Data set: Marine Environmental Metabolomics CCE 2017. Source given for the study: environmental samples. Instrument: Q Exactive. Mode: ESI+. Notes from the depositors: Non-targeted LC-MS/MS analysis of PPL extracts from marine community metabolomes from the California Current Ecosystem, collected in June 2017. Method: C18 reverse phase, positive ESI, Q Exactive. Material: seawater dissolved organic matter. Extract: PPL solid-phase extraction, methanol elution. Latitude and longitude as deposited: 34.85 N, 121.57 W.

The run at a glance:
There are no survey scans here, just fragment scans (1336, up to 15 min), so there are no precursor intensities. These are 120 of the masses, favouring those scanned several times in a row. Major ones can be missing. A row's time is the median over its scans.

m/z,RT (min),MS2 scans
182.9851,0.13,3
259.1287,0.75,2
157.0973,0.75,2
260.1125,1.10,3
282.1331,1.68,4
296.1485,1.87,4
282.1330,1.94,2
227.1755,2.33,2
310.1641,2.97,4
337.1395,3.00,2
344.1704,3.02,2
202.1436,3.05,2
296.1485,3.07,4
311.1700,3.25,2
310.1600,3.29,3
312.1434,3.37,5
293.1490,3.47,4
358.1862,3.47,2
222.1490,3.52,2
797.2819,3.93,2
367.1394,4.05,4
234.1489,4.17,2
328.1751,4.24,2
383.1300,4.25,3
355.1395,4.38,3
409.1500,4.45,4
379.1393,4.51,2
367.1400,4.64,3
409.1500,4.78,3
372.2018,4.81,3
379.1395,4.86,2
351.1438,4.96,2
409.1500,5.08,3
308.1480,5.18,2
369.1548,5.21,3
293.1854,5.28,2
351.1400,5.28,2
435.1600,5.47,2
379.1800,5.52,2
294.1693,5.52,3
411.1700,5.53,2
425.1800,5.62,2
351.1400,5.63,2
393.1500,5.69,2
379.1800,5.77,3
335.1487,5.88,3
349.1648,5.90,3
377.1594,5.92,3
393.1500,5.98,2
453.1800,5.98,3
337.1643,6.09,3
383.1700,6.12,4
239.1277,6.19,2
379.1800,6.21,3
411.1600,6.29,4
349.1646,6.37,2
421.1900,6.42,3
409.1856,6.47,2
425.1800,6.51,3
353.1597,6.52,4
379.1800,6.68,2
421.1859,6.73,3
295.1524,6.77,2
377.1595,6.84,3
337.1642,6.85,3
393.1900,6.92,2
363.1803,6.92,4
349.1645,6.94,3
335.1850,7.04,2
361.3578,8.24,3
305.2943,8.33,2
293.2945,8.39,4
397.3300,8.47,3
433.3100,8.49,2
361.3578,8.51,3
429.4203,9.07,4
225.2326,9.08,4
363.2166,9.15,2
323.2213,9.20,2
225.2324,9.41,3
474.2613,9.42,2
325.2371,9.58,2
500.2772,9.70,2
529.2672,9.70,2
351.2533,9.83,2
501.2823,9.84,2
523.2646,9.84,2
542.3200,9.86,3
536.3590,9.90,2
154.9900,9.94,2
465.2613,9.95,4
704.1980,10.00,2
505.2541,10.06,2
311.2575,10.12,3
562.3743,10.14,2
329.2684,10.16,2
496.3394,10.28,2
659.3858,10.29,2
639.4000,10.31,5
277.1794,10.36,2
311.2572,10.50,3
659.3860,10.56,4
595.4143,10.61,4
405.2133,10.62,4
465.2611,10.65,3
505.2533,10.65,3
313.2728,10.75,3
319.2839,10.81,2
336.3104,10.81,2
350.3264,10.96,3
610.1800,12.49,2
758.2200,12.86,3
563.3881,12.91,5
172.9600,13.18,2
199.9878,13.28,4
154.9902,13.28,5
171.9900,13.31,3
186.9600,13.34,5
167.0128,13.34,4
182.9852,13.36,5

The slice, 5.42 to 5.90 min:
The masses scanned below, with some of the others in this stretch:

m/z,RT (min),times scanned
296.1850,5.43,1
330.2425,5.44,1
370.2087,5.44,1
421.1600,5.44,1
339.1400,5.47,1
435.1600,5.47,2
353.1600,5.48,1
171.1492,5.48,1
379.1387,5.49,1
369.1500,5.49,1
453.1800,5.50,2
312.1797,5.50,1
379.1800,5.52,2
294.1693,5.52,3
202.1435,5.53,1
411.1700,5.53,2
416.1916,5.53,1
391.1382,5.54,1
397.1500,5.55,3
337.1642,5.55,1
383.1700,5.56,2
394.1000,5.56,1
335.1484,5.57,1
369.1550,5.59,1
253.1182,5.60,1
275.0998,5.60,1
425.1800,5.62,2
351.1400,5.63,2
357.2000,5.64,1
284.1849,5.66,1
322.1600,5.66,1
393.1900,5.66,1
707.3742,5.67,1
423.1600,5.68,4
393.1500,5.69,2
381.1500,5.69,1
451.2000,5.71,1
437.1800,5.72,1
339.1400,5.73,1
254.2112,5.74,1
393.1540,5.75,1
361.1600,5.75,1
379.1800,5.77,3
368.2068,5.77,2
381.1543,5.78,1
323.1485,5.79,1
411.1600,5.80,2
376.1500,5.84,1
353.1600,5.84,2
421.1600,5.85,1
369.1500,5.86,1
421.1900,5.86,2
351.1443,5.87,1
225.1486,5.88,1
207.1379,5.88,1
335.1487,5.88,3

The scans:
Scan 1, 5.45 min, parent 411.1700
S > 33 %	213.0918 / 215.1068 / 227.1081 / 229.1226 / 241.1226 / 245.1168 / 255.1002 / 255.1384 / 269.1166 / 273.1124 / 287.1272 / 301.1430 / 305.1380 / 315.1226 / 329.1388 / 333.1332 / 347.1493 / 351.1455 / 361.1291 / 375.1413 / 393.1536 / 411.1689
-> Likely calcium adduct ion: CaC16H34NO6Cl+. (p = 0.74)

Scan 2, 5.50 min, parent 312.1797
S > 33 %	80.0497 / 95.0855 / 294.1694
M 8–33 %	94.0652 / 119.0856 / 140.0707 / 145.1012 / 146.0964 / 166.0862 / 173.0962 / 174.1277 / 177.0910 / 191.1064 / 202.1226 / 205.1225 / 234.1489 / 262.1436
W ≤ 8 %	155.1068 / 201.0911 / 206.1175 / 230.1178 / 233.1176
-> Tentative composition C16H26NO5+. Another ion of the same compound would help confirm this. (p = 0.62).
Peaks: 80.0497 C5H6N+; 94.0652 C6H8N+; 95.0855 C7H11+; 119.0856 C9H11+ (C7H15NO5 lost); 140.0707 C7H10NO2+ (C9H16O3 lost); 145.1012 C11H13+ (C5H13NO5 lost); 146.0964 C10H12N+ (C6H14O5 lost); 155.1068 C9H15O2+ (C7H11NO3 lost); 166.0862 C9H12NO2+ (C7H14O3 lost); 174.1277 C12H16N+ (C4H10O5 lost); 177.0910 C11H13O2+ (C5H13NO3 lost); 191.1064 C12H15O2+ (C4H11NO3 lost); 201.0911 C13H13O2+; 202.1226 C13H16NO+; 205.1225 C13H17O2+ (C3H9NO3 lost); 206.1175 C12H16NO2+ (C4H10O3 lost); 230.1178 C14H16NO2+; 233.1176 C14H17O3+; 234.1489 C14H20NO2+ (C2H6O3 lost); 262.1436 C15H20NO3+; 294.1694 C16H24NO4+ (H2O lost)

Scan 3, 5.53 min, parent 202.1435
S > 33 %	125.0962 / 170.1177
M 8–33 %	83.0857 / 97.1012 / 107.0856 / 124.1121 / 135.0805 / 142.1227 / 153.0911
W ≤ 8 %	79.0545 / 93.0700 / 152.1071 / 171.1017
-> Ion formula C10H20NO3+; adduct and structure open. (p = 1.00). Likely class: Fatty Acyls.
Peaks: 79.0545 C6H7+; 83.0857 C6H11+ (C4H9NO3 lost); 97.1012 C7H13+ (C3H7NO3 lost); 107.0856 C8H11+; 124.1121 C8H14N+ (C2H6O3 lost); 125.0962 C8H13O+ (C2H7NO2 lost); 135.0805 C9H11O+; 142.1227 C8H16NO+ (C2H4O2 lost); 152.1071 C9H14NO+; 153.0911 C9H13O2+; 170.1177 C9H16NO2+ (CH4O lost)

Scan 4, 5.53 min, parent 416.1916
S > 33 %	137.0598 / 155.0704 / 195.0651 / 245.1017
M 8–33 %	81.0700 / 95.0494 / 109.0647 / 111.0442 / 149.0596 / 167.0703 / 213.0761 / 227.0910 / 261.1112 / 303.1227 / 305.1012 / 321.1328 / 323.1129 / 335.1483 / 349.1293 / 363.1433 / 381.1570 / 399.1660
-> C19H30NO9+; most likely C19H26O9 as [M+NH4]+. No structure assigned. (p = 0.97).
Peaks: 81.0700 C6H9+; 95.0494 C6H7O+; 109.0647 C7H9O+; 111.0442 C6H7O2+; 137.0598 C8H9O2+; 149.0596 C9H9O2+; 155.0704 C8H11O3+; 167.0703 C9H11O3+; 195.0651 C10H11O4+; 213.0761 C10H13O5+; 227.0910 C11H15O5+ (C8H15NO4 lost); 245.1017 C11H17O6+ (C8H13NO3 lost); 303.1227 C17H19O5+; 305.1012 C16H17O6+; 321.1328 C17H21O6+; 323.1129 C16H19O7+; 335.1483 C18H23O6+; 349.1293 C18H21O7+; 363.1433 C19H23O7+ (2 H2O + NH3 lost); 399.1660 C19H27O9+ (NH3 lost)

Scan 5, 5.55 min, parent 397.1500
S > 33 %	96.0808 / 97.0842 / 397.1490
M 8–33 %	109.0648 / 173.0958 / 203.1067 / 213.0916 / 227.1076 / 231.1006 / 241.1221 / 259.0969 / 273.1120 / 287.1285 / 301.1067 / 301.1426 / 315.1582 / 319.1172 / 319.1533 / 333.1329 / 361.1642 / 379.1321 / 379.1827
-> C19H25O9+; most likely C19H24O9 as [M+H]+. No structure assigned. (p = 0.90).
Peaks: 109.0648 C7H9O+; 173.0958 C12H13O+; 203.1067 C13H15O2+ (C6H10O7 lost); 213.0916 C14H13O2+ (C5H12O7 lost); 227.1076 C15H15O2+ (C4H10O7 lost); 241.1221 C16H17O2+ (C3H8O7 lost); 259.0969 C15H15O4+ (C4H10O5 lost); 273.1120 C16H17O4+ (C3H8O5 lost); 287.1285 C17H19O4+ (C2H6O5 lost); 301.1067 C17H17O5+; 301.1426 C18H21O4+ (CH4O5 lost); 319.1172 C17H19O6+ (C2H6O3 lost); 319.1533 C18H23O5+ (CH2O4 lost); 333.1329 C18H21O6+ (CH2O2 + H2O lost); 397.1490 C19H25O9+ (precursor)

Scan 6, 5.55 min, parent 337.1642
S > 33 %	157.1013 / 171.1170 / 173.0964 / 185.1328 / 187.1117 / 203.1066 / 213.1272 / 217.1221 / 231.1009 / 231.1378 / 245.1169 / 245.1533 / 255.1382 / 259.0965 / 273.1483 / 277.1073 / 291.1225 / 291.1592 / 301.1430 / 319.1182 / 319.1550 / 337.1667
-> C18H25O6+; most likely C18H24O6 as [M+H]+. No structure assigned. (p = 0.88).
Peaks: 157.1013 C12H13+ (C6H12O6 lost); 171.1170 C13H15+ (C5H10O6 lost); 173.0964 C12H13O+ (C6H12O5 lost); 185.1328 C14H17+ (C4H8O6 lost); 187.1117 C13H15O+ (C5H10O5 lost); 203.1066 C13H15O2+ (C5H10O4 lost); 213.1272 C15H17O+ (C3H8O5 lost); 217.1221 C14H17O2+ (C4H8O4 lost); 231.1009 C14H15O3+ (C4H10O3 lost); 231.1378 C15H19O2+ (C3H6O4 lost); 245.1169 C15H17O3+ (C3H8O3 lost); 245.1533 C16H21O2+ (C2H4O4 lost); 255.1382 C17H19O2+; 259.0965 C15H15O4+; 273.1483 C17H21O3+ (CH2O2 + H2O lost); 277.1073 C15H17O5+ (C3H8O lost); 291.1225 C16H19O5+ (C2H6O lost); 291.1592 C17H23O4+ (CH2O2 lost); 301.1430 C18H21O4+ (2 H2O lost); 319.1550 C18H23O5+ (H2O lost); 337.1667 C18H25O6+ (precursor)

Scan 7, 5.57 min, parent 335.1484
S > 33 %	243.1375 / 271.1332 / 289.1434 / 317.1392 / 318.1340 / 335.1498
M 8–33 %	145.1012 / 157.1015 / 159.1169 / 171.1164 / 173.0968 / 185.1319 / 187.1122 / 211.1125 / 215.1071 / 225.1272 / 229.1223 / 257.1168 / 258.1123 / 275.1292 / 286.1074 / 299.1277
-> Ion formula C18H23O6+; adduct and structure open. Possibly formed in the source. (p = 0.99).
Peaks: 145.1012 C11H13+ (C7H10O6 lost); 157.1015 C12H13+ (C6H10O6 lost); 159.1169 C12H15+ (C6H8O6 lost); 171.1164 C13H15+ (C5H8O6 lost); 173.0968 C12H13O+ (C6H10O5 lost); 185.1319 C14H17+ (C4H6O6 lost); 187.1122 C13H15O+ (C5H8O5 lost); 211.1125 C15H15O+ (C3H8O5 lost); 215.1071 C14H15O2+ (C4H8O4 lost); 225.1272 C16H17O+ (C2H6O5 lost); 229.1223 C15H17O2+ (C3H6O4 lost); 243.1375 C16H19O2+ (C2H4O4 lost); 257.1168 C16H17O3+ (C2H6O3 lost); 271.1332 C17H19O3+ (CH2O2 + H2O lost); 289.1434 C17H21O4+ (CH2O2 lost); 299.1277 C18H19O4+ (2 H2O lost); 317.1392 C18H21O5+ (H2O lost); 335.1498 C18H23O6+ (precursor)

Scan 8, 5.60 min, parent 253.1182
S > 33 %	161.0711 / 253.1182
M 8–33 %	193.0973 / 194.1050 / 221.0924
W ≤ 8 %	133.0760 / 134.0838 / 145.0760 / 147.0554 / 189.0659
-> Ion formula C12H17N2O4+; adduct and structure open. (p = 1.00).
Peaks: 133.0760 C8H9N2+ (C4H8O4 lost); 147.0554 C8H7N2O+ (C4H10O3 lost); 161.0711 C9H9N2O+ (C3H8O3 lost); 189.0659 C10H9N2O2+; 193.0973 C10H13N2O2+ (C2H4O2 lost); 194.1050 C10H14N2O2+•; 221.0924 C11H13N2O3+ (CH4O lost); 253.1182 C12H17N2O4+ (precursor)

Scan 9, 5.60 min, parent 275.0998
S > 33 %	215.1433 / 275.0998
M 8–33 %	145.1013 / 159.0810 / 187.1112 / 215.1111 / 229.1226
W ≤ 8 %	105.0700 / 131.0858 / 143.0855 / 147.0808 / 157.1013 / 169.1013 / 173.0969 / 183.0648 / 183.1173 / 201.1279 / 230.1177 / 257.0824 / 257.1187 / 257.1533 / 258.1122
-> Ion formula C12H16N2NaO4+; adduct and structure open. Another ion of the same compound would help confirm this.

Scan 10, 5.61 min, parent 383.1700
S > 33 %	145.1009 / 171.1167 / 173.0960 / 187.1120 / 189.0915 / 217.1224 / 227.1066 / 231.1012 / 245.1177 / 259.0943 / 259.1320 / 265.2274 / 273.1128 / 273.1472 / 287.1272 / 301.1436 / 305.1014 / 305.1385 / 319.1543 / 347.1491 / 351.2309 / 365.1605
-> C19H27O8+; most likely C19H26O8 as [M+H]+. No structure assigned. (p = 0.93).
Peaks: 145.1009 C11H13+; 171.1167 C13H15+; 173.0960 C12H13O+; 187.1120 C13H15O+ (C6H12O7 lost); 189.0915 C12H13O2+ (C7H14O6 lost); 217.1224 C14H17O2+ (C5H10O6 lost); 231.1012 C14H15O3+ (C5H12O5 lost); 245.1177 C15H17O3+ (C4H10O5 lost); 273.1128 C16H17O4+; 287.1272 C17H19O4+; 301.1436 C18H21O4+; 305.1014 C16H17O6+; 305.1385 C17H21O5+ (C2H6O3 lost); 319.1543 C18H23O5+ (CH2O2 + H2O lost); 347.1491 C19H23O6+ (2 H2O lost); 365.1605 C19H25O7+ (H2O lost)

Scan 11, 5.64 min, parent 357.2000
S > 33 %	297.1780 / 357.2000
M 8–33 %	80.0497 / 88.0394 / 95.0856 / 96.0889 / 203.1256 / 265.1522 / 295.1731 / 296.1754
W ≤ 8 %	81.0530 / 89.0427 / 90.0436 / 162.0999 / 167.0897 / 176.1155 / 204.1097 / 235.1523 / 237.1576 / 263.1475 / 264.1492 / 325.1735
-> Precursor loses CH4O to 325.1735. Low-mass fragments fit 95.0856 C7H11+, 88.0394 C3H6NO2+, 80.0497 C5H6N+.

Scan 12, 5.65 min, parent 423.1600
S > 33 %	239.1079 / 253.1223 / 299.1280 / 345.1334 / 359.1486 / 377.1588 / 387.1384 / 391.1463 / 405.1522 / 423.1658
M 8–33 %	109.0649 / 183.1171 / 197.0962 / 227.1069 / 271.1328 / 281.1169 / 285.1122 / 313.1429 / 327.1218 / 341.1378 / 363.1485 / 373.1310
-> Likely calcium adduct ion: CaC16H33NO7S+. (p = 0.60)

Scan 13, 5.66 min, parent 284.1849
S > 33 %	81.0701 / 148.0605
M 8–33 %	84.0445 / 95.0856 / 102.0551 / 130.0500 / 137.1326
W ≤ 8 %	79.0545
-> C15H26NO4, seen as [M]+. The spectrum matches N-geranyl-L-glutamic acid, CC(C)=CCCC(C)=CC[NH2+]C(CCC(=O)O)C(=O)O (MSI level 2). (Organic acids and derivatives > Carboxylic acids and derivatives).
Peaks: 79.0545 C6H7+; 81.0701 C6H9+; 84.0445 C4H6NO+; 95.0856 C7H11+ (C8H15NO4 lost); 102.0551 C4H8NO2+ (C11H18O2 lost); 130.0500 C5H8NO3+ (C10H18O lost); 137.1326 C10H17+ (C5H9NO4 lost); 148.0605 C5H10NO4+ (C10H16 lost)

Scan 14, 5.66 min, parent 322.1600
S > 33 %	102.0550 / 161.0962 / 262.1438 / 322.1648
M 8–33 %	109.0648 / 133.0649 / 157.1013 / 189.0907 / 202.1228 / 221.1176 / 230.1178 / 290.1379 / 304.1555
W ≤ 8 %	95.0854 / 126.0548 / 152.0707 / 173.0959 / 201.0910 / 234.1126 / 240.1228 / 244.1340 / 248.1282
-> Low-mass fragments fit 157.1013 C12H13+, 152.0707 C8H10NO2+, 126.0548 C6H8NO2+, 109.0648 C7H9O+, 102.0550 C4H8NO2+, 95.0854 C7H11+.

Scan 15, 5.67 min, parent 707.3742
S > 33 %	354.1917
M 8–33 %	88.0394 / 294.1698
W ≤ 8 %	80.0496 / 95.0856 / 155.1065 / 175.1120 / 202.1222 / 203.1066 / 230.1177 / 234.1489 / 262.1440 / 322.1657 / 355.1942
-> C36H55N2O12+; most likely C18H27NO6 as [2M+H]+. No structure assigned. Another ion of the same compound would help confirm this. (p = 0.71).
Peaks: 80.0496 C5H6N+; 88.0394 C3H6NO2+; 95.0856 C7H11+; 175.1120 C12H15O+; 202.1222 C13H16NO+; 203.1066 C13H15O2+; 234.1489 C14H20NO2+; 262.1440 C15H20NO3+; 294.1698 C16H24NO4+; 354.1917 C18H28NO6+

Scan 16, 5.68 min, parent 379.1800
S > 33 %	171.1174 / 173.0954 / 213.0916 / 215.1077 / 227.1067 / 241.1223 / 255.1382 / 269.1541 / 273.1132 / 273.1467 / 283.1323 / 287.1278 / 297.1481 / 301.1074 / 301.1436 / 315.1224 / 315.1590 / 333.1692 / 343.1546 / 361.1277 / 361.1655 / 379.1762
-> Likely calcium adduct ion: CaC16H34NO4Cl+. (p = 0.53)

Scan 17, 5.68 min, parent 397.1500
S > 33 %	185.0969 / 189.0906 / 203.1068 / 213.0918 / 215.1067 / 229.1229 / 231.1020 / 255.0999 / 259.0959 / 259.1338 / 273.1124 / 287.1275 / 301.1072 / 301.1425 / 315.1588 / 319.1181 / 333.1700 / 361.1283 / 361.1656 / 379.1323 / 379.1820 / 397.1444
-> Likely calcium adduct ion: CaC16H30O7Na+. (p = 0.66)

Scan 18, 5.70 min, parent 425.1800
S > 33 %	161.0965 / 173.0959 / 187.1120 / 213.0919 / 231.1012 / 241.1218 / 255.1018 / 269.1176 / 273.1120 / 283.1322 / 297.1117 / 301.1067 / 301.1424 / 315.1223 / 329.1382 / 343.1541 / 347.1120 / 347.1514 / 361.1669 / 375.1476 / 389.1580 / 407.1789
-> Ion formula C21H29O9+; adduct and structure open. (p = 0.95).
Peaks: 161.0965 C11H13O+; 173.0959 C12H13O+; 187.1120 C13H15O+; 213.0919 C14H13O2+; 231.1012 C14H15O3+ (C7H14O6 lost); 241.1218 C16H17O2+ (C5H12O7 lost); 273.1120 C16H17O4+ (C5H12O5 lost); 283.1322 C18H19O3+; 297.1117 C18H17O4+; 315.1223 C18H19O5+; 329.1382 C19H21O5+; 343.1541 C20H23O5+; 347.1120 C18H19O7+

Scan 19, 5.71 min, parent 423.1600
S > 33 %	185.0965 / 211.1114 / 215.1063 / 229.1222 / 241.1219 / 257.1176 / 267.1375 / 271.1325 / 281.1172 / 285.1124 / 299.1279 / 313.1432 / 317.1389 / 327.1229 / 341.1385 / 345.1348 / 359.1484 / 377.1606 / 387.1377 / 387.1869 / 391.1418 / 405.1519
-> Reads as metal adduct ion. (p = 0.60)

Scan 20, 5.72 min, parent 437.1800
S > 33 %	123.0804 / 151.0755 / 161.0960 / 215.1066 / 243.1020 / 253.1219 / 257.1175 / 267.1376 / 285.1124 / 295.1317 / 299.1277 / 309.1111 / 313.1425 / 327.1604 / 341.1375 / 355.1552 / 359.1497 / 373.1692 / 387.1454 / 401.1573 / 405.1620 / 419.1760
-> C22H29O9+; most likely C22H28O9 as [M+H]+. No structure assigned. (p = 0.85).
Peaks: 123.0804 C8H11O+; 151.0755 C9H11O2+; 161.0960 C11H13O+; 215.1066 C14H15O2+; 243.1020 C15H15O3+ (C7H14O6 lost); 253.1219 C17H17O2+ (C5H12O7 lost); 257.1175 C16H17O3+ (C6H12O6 lost); 267.1376 C18H19O2+ (C4H10O7 lost); 285.1124 C17H17O4+ (C5H12O5 lost); 299.1277 C18H19O4+ (C4H10O5 lost); 327.1604 C20H23O4+ (C2H6O5 lost); 341.1375 C20H21O5+; 355.1552 C21H23O5+; 359.1497 C20H23O6+ (C2H6O3 lost); 387.1454 C21H23O7+

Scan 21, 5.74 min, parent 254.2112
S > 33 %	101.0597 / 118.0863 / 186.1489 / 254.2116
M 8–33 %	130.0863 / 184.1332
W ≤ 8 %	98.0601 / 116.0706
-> Ion formula C15H28NO2+; adduct and structure open. (p = 1.00).
Peaks: 101.0597 C5H9O2+ (C10H19N lost); 116.0706 C5H10NO2+ (C10H18 lost); 118.0863 C5H12NO2+ (C10H16 lost); 130.0863 C6H12NO2+ (C9H16 lost); 184.1332 C10H18NO2+ (C5H10 lost); 186.1489 C10H20NO2+ (C5H8 lost); 254.2116 C15H28NO2+ (precursor)

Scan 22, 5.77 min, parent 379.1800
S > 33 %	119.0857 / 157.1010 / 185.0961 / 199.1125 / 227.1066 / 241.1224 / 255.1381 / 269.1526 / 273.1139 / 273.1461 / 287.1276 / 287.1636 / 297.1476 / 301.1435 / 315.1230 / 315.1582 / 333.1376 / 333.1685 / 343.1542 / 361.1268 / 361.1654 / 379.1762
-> Likely calcium adduct ion: CaC16H34NO4Cl+. (p = 0.53)

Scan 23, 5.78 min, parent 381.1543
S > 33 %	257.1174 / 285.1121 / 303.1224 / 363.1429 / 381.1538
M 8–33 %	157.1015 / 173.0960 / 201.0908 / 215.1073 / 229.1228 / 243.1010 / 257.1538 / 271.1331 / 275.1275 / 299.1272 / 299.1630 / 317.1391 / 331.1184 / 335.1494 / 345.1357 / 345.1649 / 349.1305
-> C19H25O8+; most likely C19H24O8 as [M+H]+. No structure assigned. (p = 0.93).
Peaks: 157.1015 C12H13+; 173.0960 C12H13O+; 201.0908 C13H13O2+ (C6H12O6 lost); 215.1073 C14H15O2+ (C5H10O6 lost); 229.1228 C15H17O2+ (C4H8O6 lost); 243.1010 C15H15O3+ (C4H10O5 lost); 257.1174 C16H17O3+ (C3H8O5 lost); 257.1538 C17H21O2+ (C2H4O6 lost); 271.1331 C17H19O3+ (C2H6O5 lost); 275.1275 C16H19O4+ (C3H6O4 lost); 285.1121 C17H17O4+; 299.1272 C18H19O4+; 303.1224 C17H19O5+ (C2H6O3 lost); 317.1391 C18H21O5+ (CH2O2 + H2O lost); 331.1184 C18H19O6+; 335.1494 C18H23O6+ (CH2O2 lost); 363.1429 C19H23O7+ (H2O lost); 381.1538 C19H25O8+ (precursor)

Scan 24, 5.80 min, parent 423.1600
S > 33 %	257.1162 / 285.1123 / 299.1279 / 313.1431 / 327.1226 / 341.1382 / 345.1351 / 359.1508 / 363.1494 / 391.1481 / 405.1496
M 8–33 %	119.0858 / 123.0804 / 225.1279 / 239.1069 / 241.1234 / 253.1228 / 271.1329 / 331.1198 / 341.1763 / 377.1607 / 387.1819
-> Likely calcium adduct ion: CaC16H33NO7S+. This scan alone may not settle the call. (p = 0.80)

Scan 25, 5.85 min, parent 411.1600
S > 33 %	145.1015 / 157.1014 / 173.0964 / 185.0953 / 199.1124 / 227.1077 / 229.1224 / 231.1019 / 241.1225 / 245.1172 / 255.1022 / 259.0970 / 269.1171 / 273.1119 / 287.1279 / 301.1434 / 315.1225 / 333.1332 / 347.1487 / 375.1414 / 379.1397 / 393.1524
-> Likely calcium adduct ion: CaC15H33NO7S+. (p = 0.65)

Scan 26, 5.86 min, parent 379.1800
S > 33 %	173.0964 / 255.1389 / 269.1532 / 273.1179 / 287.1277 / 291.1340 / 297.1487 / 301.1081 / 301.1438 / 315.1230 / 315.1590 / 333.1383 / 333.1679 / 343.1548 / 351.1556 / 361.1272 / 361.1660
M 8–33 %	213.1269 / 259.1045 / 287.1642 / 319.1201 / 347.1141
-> Reads as metal adduct ion. (p = 0.55)

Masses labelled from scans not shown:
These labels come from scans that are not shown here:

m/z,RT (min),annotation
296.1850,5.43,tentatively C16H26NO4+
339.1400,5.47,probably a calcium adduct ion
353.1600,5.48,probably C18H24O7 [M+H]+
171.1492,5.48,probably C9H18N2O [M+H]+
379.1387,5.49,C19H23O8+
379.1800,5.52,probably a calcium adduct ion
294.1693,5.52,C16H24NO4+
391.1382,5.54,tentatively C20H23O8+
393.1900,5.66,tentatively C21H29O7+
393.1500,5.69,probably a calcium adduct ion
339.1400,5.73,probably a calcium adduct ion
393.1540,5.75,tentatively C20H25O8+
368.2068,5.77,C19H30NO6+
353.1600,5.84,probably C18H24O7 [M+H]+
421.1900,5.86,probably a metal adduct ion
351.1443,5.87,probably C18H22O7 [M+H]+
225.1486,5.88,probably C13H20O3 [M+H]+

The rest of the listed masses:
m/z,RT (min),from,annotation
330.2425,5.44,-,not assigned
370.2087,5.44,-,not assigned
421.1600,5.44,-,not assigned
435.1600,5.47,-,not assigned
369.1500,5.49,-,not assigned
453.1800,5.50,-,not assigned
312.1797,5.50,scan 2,tentatively C16H26NO5+
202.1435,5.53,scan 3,C10H20NO3+
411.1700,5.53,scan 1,probably a calcium adduct ion
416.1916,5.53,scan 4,probably C19H26O9 [M+NH4]+
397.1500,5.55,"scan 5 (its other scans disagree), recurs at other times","probably C19H24O9 [M+H]+ (perhaps background, or a peak's tail)"
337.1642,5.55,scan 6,probably C18H24O6 [M+H]+
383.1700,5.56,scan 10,probably C19H26O8 [M+H]+
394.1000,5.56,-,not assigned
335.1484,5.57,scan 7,C18H23O6+
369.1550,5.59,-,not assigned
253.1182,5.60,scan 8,C12H17N2O4+
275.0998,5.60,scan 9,probably C12H16N2NaO4+
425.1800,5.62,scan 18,C21H29O9+
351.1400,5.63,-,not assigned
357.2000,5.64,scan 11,not assigned
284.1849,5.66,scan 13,"putatively N-geranyl-L-glutamic acid, C15H26NO4 [M]+"
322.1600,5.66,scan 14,not assigned
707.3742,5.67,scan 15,probably C18H27NO6 [2M+H]+
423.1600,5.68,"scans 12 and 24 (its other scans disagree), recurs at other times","probably a calcium adduct ion (perhaps background, or a peak's tail)"
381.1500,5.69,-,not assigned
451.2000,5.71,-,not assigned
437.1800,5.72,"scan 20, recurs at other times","probably C22H28O9 [M+H]+ (perhaps background, or a peak's tail)"
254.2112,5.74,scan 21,C15H28NO2+
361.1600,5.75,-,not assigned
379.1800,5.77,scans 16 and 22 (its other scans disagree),probably a calcium adduct ion
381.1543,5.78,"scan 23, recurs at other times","probably C19H24O8 [M+H]+ (perhaps background, or a peak's tail)"
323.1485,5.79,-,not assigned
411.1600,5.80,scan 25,probably a calcium adduct ion
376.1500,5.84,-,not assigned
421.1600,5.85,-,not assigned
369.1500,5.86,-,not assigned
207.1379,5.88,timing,probably [M+H-H2O]+ of the molecule that gives 225.1486 (C13H20O3)
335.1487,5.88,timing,probably [M+H-H2O]+ of the molecule that gives 353.1600 (C18H24O7)

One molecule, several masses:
- At 5.84 min, 2 masses probably come from one molecule, C18H24O7: 353.1600 [M+H]+ and 335.1487 [M+H-H2O]+.
- At 5.88 min, 2 masses probably come from one molecule, C13H20O3: 225.1486 [M+H]+ and 207.1379 [M+H-H2O]+.